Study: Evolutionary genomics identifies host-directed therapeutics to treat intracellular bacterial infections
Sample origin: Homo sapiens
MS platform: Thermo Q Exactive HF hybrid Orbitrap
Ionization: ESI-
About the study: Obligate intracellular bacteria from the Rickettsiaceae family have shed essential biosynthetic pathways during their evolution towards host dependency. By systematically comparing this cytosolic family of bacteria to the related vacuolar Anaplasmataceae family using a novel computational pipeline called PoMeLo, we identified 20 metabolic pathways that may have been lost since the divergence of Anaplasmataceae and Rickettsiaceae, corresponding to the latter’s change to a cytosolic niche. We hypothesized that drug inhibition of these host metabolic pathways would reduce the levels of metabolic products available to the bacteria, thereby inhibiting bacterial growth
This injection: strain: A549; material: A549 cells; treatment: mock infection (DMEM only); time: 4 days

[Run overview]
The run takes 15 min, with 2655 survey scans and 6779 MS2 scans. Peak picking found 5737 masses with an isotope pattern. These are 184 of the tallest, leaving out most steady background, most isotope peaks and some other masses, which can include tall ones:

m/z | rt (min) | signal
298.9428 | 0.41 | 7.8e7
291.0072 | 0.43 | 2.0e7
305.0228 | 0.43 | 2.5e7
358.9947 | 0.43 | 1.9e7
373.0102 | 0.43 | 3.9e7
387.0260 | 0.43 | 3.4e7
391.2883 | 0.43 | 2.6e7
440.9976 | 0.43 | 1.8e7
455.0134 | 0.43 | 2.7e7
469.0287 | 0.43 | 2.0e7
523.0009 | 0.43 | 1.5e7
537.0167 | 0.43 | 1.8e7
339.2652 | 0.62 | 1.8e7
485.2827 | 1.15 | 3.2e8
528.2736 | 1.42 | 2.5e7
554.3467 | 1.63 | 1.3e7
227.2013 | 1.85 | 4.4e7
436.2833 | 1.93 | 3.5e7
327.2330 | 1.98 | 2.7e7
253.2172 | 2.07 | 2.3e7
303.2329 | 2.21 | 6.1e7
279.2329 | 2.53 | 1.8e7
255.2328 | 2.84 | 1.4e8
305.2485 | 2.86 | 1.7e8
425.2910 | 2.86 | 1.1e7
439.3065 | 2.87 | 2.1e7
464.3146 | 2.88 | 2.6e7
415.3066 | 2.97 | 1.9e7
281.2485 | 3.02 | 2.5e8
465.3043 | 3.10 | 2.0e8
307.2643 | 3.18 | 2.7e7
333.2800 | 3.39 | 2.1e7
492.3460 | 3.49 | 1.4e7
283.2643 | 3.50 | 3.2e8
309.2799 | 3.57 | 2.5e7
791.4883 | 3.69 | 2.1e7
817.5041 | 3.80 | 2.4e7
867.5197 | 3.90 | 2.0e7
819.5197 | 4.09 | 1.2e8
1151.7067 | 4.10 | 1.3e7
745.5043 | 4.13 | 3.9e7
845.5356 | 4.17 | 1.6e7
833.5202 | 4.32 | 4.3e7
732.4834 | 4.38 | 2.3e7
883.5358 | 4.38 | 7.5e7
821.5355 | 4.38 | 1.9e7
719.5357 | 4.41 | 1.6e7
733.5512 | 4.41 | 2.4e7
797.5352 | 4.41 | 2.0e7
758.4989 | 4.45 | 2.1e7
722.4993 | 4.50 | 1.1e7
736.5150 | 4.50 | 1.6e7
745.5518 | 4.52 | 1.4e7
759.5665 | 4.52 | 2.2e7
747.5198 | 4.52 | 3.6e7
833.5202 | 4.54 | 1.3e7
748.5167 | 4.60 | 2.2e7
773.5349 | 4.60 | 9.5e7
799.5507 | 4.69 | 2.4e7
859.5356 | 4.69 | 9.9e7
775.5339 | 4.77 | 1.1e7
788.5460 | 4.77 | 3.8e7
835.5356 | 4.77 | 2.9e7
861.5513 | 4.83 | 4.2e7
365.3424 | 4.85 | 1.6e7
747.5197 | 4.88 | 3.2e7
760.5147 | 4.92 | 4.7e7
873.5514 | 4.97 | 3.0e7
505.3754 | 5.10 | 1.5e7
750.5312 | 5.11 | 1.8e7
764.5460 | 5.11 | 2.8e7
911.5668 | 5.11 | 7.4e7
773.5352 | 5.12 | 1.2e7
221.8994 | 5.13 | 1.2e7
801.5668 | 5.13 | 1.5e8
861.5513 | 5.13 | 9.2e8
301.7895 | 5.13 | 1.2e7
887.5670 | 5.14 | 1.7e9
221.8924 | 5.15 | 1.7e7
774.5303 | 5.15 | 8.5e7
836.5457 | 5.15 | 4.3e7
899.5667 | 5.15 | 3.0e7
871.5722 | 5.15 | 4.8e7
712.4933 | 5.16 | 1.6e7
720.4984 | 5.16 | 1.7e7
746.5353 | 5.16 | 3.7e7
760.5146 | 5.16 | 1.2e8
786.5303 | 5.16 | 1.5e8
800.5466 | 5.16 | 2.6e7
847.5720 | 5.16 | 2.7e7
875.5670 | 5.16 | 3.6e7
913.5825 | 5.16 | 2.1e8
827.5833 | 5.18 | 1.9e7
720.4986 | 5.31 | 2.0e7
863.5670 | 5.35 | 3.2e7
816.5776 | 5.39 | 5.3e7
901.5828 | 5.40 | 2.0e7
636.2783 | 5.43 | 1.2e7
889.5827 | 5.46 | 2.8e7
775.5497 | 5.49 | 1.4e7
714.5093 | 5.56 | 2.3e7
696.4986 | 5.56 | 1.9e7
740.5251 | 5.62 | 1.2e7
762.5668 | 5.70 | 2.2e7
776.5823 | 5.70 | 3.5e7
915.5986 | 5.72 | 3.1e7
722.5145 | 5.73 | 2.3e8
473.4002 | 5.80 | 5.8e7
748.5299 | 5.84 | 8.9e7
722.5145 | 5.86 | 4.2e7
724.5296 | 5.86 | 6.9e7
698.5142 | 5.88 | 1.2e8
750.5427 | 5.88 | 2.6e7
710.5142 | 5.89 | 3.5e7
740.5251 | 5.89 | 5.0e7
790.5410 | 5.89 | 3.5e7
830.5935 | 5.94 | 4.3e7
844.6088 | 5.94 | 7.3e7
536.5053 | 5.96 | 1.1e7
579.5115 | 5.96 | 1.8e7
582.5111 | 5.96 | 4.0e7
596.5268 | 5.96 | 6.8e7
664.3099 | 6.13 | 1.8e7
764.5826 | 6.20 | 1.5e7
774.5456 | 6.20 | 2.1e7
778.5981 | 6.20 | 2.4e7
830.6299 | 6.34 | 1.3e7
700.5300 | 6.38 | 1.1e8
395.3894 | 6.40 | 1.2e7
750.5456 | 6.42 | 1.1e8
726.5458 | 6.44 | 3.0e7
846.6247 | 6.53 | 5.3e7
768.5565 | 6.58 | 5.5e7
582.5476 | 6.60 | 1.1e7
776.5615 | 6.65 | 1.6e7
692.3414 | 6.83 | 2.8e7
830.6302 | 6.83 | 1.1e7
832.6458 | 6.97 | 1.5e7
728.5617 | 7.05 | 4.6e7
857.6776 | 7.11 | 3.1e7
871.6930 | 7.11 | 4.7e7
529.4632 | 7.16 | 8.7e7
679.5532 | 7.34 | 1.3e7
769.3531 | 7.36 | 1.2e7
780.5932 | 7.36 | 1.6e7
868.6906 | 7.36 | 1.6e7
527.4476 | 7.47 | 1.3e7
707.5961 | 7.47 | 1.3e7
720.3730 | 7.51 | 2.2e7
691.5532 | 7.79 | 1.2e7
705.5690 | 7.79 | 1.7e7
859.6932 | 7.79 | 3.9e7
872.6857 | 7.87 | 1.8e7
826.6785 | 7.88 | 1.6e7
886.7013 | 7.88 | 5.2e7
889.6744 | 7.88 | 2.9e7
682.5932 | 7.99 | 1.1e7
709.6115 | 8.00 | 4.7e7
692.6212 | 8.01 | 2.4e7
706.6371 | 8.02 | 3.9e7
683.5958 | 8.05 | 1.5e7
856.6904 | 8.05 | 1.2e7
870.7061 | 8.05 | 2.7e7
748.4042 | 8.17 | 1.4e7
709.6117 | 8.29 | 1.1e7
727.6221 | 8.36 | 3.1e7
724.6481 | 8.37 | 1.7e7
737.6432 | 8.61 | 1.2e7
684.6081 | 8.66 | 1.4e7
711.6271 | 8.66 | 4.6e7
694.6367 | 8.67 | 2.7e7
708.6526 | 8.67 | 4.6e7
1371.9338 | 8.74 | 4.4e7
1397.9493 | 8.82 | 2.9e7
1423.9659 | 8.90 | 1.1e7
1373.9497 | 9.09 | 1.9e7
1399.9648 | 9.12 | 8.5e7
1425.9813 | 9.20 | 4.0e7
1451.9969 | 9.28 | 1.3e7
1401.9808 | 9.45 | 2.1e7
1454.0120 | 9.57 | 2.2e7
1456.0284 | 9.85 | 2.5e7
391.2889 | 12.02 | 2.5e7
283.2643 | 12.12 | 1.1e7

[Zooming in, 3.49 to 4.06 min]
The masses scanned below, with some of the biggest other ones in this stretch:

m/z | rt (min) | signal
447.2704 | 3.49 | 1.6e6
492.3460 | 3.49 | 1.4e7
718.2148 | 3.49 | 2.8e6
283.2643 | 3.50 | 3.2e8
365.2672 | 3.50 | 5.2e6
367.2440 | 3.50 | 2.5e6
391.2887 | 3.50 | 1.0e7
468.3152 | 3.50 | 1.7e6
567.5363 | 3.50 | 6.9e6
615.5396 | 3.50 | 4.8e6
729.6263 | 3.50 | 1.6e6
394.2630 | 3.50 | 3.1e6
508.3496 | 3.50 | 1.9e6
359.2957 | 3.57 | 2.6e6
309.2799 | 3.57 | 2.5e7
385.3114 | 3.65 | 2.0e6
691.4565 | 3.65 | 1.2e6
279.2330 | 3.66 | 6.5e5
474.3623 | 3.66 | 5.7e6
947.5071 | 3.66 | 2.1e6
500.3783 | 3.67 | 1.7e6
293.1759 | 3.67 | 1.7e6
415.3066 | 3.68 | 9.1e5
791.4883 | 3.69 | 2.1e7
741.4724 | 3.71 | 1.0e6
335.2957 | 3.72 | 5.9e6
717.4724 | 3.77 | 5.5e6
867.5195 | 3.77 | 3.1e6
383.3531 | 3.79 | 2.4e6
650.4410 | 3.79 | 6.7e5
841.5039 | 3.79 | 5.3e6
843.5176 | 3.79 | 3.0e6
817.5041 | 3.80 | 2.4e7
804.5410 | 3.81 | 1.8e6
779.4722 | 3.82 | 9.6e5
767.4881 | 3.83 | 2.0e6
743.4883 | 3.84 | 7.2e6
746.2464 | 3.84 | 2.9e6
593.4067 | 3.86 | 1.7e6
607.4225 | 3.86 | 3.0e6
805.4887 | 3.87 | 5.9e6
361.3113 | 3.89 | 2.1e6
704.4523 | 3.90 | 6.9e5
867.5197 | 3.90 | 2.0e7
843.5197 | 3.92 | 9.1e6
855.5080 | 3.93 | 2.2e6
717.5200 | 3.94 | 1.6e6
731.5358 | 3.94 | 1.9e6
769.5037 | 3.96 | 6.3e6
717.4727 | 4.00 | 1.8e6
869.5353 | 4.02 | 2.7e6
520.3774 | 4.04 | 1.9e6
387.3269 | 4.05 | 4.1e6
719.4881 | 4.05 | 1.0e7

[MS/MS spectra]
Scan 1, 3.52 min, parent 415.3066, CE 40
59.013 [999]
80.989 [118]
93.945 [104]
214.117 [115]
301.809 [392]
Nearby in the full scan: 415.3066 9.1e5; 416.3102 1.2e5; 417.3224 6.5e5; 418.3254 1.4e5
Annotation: Tentative composition C23H43O6-. This scan alone may not settle the call.

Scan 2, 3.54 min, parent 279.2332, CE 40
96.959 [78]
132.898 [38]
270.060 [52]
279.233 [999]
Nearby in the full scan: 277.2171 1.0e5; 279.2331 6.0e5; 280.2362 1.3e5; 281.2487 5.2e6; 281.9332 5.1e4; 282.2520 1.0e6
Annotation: Tentative composition C18H31O2-.

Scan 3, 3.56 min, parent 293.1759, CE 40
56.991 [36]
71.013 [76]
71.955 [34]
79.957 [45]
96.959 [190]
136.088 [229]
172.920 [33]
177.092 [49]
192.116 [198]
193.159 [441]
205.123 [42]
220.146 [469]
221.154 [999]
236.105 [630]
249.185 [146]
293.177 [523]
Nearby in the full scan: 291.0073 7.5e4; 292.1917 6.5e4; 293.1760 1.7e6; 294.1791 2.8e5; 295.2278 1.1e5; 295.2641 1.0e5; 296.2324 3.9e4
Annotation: The ion is best explained as C17H25O4-.
Fragment ions:
293.177 C17H25O4- (precursor)
249.185 C16H25O2- loss of CO2
236.105 C13H16O4-•
221.154 C14H21O2- loss of C3H4O2
220.146 C14H20O2-•
205.123 C13H17O2- loss of C4H8O2
193.159 C13H21O-
192.116 C12H16O2-•
177.092 C11H13O2-
136.088 C9H12O-•

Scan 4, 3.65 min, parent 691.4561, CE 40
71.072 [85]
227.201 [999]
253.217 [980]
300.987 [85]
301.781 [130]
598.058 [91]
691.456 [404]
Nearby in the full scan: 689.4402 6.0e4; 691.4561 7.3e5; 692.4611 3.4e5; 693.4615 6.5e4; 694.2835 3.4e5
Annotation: The ion is C36H68O10P-. Estimated probability 0.95. Class: Glycerophospholipids.
Fragment ions:
691.456 C36H68O10P- (precursor)
253.217 C16H29O2-
227.201 C14H27O2-

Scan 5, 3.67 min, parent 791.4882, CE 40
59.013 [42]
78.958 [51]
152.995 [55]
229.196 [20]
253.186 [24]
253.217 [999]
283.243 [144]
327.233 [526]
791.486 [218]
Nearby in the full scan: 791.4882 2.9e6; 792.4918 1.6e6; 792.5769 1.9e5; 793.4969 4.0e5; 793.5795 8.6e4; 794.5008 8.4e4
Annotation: The fragments point to phosphatidylglycerol (or its isomer BMP): PG 16:1_22:6, C44H73O10P, [M-H]-. Chain lengths come from the fragments; sn-positions and double-bond positions are open.
Fragment ions:
791.486 C44H72O10P- (precursor)
327.233 C22H31O2-
283.243 C21H31-
253.217 C16H29O2-
152.995 C3H6O5P-

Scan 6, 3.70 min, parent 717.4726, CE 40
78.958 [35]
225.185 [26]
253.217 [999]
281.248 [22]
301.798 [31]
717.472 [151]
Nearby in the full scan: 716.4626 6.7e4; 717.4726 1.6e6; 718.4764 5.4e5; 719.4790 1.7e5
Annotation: The ion is C38H70O10P-. Estimated probability 1.00. Class: Glycerophospholipids.
Fragment ions:
717.472 C38H70O10P- (precursor)
253.217 C16H29O2-

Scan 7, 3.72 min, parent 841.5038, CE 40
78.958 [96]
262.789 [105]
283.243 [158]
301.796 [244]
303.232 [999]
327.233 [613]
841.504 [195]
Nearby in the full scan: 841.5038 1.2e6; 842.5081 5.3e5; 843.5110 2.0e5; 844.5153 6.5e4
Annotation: Likely formula C48H75O10P ([M-H]-, ion C48H74O10P-). Estimated probability 0.97.
Fragment ions:
841.504 C48H74O10P- (precursor)
327.233 C22H31O2-
303.232 C20H31O2-
283.243 C21H31-
78.958 O3P-

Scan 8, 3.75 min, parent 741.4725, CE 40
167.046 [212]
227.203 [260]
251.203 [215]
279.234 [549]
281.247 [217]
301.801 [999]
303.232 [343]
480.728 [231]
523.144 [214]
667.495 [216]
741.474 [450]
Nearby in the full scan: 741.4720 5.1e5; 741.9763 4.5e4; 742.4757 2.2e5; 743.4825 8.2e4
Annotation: Tentative composition C40H70O10P-.

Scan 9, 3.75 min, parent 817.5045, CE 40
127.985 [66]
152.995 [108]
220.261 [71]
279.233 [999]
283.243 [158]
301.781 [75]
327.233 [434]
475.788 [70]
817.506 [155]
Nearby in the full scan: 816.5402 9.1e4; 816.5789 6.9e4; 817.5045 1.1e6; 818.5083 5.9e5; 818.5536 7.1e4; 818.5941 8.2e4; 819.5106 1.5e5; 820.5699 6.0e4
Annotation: phosphatidylglycerol (or its isomer BMP); PG 18:2_22:6; C46H75O10P; [M-H]-. Double-bond positions are not determined.
Fragment ions:
817.506 C46H74O10P- (precursor)
327.233 C22H31O2-
283.243 C21H31-
279.233 C18H31O2-
152.995 C3H6O5P-

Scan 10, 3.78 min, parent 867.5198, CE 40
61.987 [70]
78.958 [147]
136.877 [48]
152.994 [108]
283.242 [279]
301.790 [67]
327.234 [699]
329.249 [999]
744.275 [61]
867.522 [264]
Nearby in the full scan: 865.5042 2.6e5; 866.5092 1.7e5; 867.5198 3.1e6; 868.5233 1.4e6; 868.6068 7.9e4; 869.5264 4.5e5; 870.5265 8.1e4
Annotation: Level 3: PG 22:5_22:6 | C50H77O10P | [M-H]-. Double-bond positions are not determined.
Fragment ions:
867.522 C50H76O10P- (precursor)
329.249 C22H33O2-
327.234 C22H31O2-
283.242 C21H31-

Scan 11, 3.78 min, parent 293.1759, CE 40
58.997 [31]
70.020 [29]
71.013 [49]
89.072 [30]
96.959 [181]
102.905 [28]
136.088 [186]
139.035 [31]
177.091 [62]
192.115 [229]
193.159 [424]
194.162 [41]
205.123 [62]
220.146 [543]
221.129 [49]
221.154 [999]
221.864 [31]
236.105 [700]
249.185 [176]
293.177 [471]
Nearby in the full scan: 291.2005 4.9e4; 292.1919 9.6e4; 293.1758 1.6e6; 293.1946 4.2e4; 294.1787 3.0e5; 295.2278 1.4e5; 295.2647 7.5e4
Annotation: Precursor ion composition C17H25O4-; no structure assigned.
Fragment ions:
293.177 C17H25O4- (precursor)
249.185 C16H25O2- loss of CO2
236.105 C13H16O4-•
221.154 C14H21O2- loss of C3H4O2
220.146 C14H20O2-•
205.123 C13H17O2- loss of C4H8O2
193.159 C13H21O-
192.115 C12H16O2-•
177.091 C11H13O2-

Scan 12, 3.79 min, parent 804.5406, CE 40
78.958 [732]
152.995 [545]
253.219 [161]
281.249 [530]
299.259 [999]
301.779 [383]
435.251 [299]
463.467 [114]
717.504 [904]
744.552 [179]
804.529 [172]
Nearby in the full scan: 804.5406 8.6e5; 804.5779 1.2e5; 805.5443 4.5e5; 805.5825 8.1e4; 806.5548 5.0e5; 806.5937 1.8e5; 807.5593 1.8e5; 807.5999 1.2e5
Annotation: Lipid PS 36:1;O (C42H80NO11P, [M-H]-); chains and positions are not fixed. Estimated probability 0.96.
Fragment ions:
804.529 C42H79NO11P- (precursor)
435.251 C21H40O7P-
299.259 C18H35O3-
281.249 C18H33O2-
152.995 C3H6O5P-

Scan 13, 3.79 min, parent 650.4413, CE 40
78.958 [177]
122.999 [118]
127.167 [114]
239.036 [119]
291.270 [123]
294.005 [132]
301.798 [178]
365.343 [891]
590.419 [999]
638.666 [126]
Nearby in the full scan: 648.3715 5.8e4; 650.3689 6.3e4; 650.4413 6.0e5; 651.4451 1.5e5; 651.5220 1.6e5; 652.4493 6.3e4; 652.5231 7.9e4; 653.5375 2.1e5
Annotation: Fragments are those of a lysophosphatidylcholine. Mass fits LPC 24:1, C32H64NO7P, as [M+HCOO]-.
Fragment ions:
590.419 C31H61NO7P- loss of C2H4O2
365.343 C24H45O2-
239.036 C10H10NO4P-•

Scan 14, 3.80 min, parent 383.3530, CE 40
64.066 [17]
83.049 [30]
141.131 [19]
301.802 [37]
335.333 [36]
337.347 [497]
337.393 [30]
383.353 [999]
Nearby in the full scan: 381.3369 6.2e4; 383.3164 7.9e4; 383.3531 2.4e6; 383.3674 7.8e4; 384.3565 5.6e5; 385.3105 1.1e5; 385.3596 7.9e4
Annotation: The ion is C24H47O3-. Estimated probability 0.98. Class: Fatty Acyls.
Fragment ions:
383.353 C24H47O3- (precursor)
337.347 C23H45O- loss of CH2O2
335.333 C23H43O- loss of CH4O2

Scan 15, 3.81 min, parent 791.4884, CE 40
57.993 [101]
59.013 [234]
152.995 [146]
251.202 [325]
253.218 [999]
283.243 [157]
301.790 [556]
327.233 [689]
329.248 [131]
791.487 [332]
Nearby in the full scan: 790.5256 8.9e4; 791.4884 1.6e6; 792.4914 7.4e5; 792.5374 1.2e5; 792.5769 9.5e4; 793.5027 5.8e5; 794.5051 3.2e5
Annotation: [M-H]- of PG 16:1_22:6, C44H73O10P (rule-based lipid annotation).
Fragment ions:
791.487 C44H72O10P- (precursor)
329.248 C22H33O2-
327.233 C22H31O2-
283.243 C21H31-
253.218 C16H29O2-
251.202 C16H27O2-
152.995 C3H6O5P-

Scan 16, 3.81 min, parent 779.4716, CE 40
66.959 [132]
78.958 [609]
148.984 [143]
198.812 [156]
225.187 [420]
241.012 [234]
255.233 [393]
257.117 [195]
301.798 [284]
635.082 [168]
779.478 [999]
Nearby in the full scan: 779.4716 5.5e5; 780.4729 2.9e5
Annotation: PI 14:1_16:0, C39H73O13P, [M-H]-; phosphatidylinositol by its class-specific fragments.
Fragment ions:
779.478 C39H72O13P- (precursor)
255.233 C16H31O2-
241.012 C6H10O8P-
225.187 C14H25O2-
78.958 O3P-

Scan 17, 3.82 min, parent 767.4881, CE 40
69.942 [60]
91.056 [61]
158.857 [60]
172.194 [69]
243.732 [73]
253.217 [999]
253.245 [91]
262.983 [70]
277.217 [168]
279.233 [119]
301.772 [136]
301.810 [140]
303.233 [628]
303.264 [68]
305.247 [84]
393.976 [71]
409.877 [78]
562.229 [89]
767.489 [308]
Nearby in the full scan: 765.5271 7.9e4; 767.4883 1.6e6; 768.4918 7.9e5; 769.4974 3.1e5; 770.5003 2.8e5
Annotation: Likely formula C42H73O10P ([M-H]-, ion C42H72O10P-). This scan alone may not settle the call. Estimated probability 0.75.
Fragment ions:
767.489 C42H72O10P- (precursor)
305.247 C20H33O2-
303.233 C20H31O2-
279.233 C18H31O2-
277.217 C18H29O2-
253.217 C16H29O2-
91.056 C7H7-

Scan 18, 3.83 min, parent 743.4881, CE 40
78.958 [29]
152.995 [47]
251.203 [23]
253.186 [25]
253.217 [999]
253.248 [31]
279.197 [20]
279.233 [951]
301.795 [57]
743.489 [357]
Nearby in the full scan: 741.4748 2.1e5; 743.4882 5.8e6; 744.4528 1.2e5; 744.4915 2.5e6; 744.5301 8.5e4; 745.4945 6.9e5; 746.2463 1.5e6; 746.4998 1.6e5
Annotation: Level 3: PG 16:1_18:2 | C40H73O10P | [M-H]-.
Fragment ions:
743.489 C40H72O10P- (precursor)
279.233 C18H31O2-
253.217 C16H29O2-
152.995 C3H6O5P-

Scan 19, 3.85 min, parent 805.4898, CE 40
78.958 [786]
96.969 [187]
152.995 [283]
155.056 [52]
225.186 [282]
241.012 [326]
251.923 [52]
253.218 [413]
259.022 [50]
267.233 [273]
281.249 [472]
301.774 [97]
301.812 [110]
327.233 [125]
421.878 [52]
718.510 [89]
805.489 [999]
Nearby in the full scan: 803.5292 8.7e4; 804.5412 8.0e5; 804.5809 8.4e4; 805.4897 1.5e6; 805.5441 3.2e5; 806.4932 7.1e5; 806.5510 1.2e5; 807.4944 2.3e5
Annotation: PI 32:2, C41H75O13P, [M-H]-; phosphatidylinositol by its class-specific fragments. Sum composition; the individual chains are not resolved.
Fragment ions:
805.489 C41H74O13P- (precursor)
327.233 C22H31O2-
281.249 C18H33O2-
267.233 C17H31O2-
259.022 C6H12O9P-
253.218 C16H29O2-
241.012 C6H10O8P-
225.186 C14H25O2-
155.056 C4H11O6-
152.995 C3H6O5P-

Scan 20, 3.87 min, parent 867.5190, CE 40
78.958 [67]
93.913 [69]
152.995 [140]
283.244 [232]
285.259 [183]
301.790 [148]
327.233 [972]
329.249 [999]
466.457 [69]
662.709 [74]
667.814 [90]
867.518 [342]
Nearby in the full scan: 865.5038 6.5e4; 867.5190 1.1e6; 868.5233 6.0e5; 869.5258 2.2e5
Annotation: Lipid: PG 22:5_22:6 (C50H77O10P, [M-H]-).
Fragment ions:
867.518 C50H76O10P- (precursor)
329.249 C22H33O2-
327.233 C22H31O2-
285.259 C21H33-
152.995 C3H6O5P-

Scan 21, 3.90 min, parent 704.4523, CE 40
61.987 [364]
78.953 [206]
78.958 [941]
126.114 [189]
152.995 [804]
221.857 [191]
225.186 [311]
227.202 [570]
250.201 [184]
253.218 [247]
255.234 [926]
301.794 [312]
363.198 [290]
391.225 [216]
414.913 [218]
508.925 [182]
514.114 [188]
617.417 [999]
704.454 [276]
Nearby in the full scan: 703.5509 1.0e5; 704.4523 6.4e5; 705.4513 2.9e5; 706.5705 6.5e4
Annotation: Level 3: PS 30:1 | C36H68NO10P | [M-H]-. Sum composition; the individual chains are not resolved.
Fragment ions:
704.454 C36H67NO10P- (precursor)
617.417 C33H62O8P- loss of C3H5NO2
391.225 C19H36O6P-
363.198 C27H25N-•
255.234 C16H31O2-
250.201 C12H28NO4-
227.202 C14H27O2-
225.186 C14H25O2-
152.995 C3H6O5P-

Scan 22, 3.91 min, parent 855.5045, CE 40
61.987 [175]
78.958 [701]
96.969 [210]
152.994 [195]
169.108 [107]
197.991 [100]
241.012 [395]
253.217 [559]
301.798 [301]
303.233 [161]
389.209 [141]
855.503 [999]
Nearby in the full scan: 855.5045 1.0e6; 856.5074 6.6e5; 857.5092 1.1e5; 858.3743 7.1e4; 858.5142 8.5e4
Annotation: Level 3: PI 16:1_20:4 | C45H77O13P | [M-H]-. Double-bond positions are not determined.
Fragment ions:
855.503 C45H76O13P- (precursor)
389.209 C19H34O6P-
303.233 C20H31O2-
253.217 C16H29O2-
241.012 C6H10O8P-
96.969 H2O4P-

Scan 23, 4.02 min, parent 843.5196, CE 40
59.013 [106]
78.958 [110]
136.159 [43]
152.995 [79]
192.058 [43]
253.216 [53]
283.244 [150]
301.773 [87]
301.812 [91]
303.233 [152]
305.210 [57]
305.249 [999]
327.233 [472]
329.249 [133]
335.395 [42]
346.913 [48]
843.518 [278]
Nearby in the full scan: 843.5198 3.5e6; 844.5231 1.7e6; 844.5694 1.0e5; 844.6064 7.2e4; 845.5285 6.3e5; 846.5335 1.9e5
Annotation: PG 20:3_22:6, C48H77O10P, [M-H]-; phosphatidylglycerol (or its isomer BMP) by its class-specific fragments.
Fragment ions:
843.518 C48H76O10P- (precursor)
329.249 C22H33O2-
327.233 C22H31O2-
305.249 C20H33O2-
303.233 C20H31O2-
253.216 C16H29O2-
152.995 C3H6O5P-
78.958 O3P-

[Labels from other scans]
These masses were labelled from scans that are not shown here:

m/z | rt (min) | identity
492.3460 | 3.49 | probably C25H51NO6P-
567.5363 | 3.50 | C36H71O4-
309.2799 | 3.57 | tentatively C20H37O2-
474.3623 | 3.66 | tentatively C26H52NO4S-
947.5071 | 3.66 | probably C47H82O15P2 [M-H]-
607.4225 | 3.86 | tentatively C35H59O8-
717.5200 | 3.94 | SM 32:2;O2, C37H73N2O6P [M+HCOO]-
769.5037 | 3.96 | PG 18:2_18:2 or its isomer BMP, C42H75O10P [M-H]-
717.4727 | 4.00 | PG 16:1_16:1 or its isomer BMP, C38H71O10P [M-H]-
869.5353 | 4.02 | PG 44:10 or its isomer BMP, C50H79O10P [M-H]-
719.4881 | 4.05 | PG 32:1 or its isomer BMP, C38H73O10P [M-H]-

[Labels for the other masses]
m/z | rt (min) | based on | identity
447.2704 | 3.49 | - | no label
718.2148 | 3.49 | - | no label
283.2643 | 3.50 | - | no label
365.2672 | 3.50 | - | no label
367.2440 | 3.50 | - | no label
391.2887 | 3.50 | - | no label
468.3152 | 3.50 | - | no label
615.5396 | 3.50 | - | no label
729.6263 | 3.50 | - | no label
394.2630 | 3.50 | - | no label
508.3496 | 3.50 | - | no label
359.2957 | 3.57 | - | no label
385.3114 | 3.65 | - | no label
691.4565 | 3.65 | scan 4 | C36H68O10P-
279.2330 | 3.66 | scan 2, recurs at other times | tentatively C18H31O2- (perhaps background, or a peak's tail)
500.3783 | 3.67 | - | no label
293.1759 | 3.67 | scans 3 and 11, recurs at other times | C17H25O4- (perhaps background, or a peak's tail)
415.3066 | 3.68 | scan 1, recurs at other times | tentatively C23H43O6- (perhaps background, or a peak's tail)
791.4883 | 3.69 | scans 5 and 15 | PG 16:1_22:6 or its isomer BMP, C44H73O10P [M-H]-
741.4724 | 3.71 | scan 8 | tentatively C40H70O10P-
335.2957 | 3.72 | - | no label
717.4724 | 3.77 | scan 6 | C38H70O10P-
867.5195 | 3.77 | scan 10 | PG 22:5_22:6 or its isomer BMP, C50H77O10P [M-H]-
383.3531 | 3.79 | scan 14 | C24H47O3-
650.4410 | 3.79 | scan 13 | LPC 24:1, C32H64NO7P [M+HCOO]-
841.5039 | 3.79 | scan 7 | probably C48H75O10P [M-H]-
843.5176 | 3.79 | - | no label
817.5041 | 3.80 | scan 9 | PG 18:2_22:6 or its isomer BMP, C46H75O10P [M-H]-
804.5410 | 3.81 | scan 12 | PS 36:1;O, C42H80NO11P [M-H]-
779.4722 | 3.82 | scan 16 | PI 14:1_16:0, C39H73O13P [M-H]-
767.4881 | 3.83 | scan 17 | probably C42H73O10P [M-H]-
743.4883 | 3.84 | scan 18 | PG 16:1_18:2 or its isomer BMP, C40H73O10P [M-H]-
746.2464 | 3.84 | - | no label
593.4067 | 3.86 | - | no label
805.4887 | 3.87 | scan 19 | PI 32:2, C41H75O13P [M-H]-
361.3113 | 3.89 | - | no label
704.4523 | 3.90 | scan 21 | PS 30:1, C36H68NO10P [M-H]-
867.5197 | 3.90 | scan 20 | PG 22:5_22:6 or its isomer BMP, C50H77O10P [M-H]-
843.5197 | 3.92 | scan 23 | PG 20:3_22:6 or its isomer BMP, C48H77O10P [M-H]-
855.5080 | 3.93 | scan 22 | PI 16:1_20:4, C45H77O13P [M-H]-
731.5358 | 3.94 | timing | probably [M+CH3COO]- of the molecule that gives 717.5200 (SM 32:2;O2)
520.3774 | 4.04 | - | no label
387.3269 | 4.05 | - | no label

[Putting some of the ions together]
- At 3.94 min, 2 masses probably come from one molecule, SM 32:2;O2 (C37H73N2O6P): 717.5200 [M+HCOO]- and 731.5358 [M+CH3COO]-.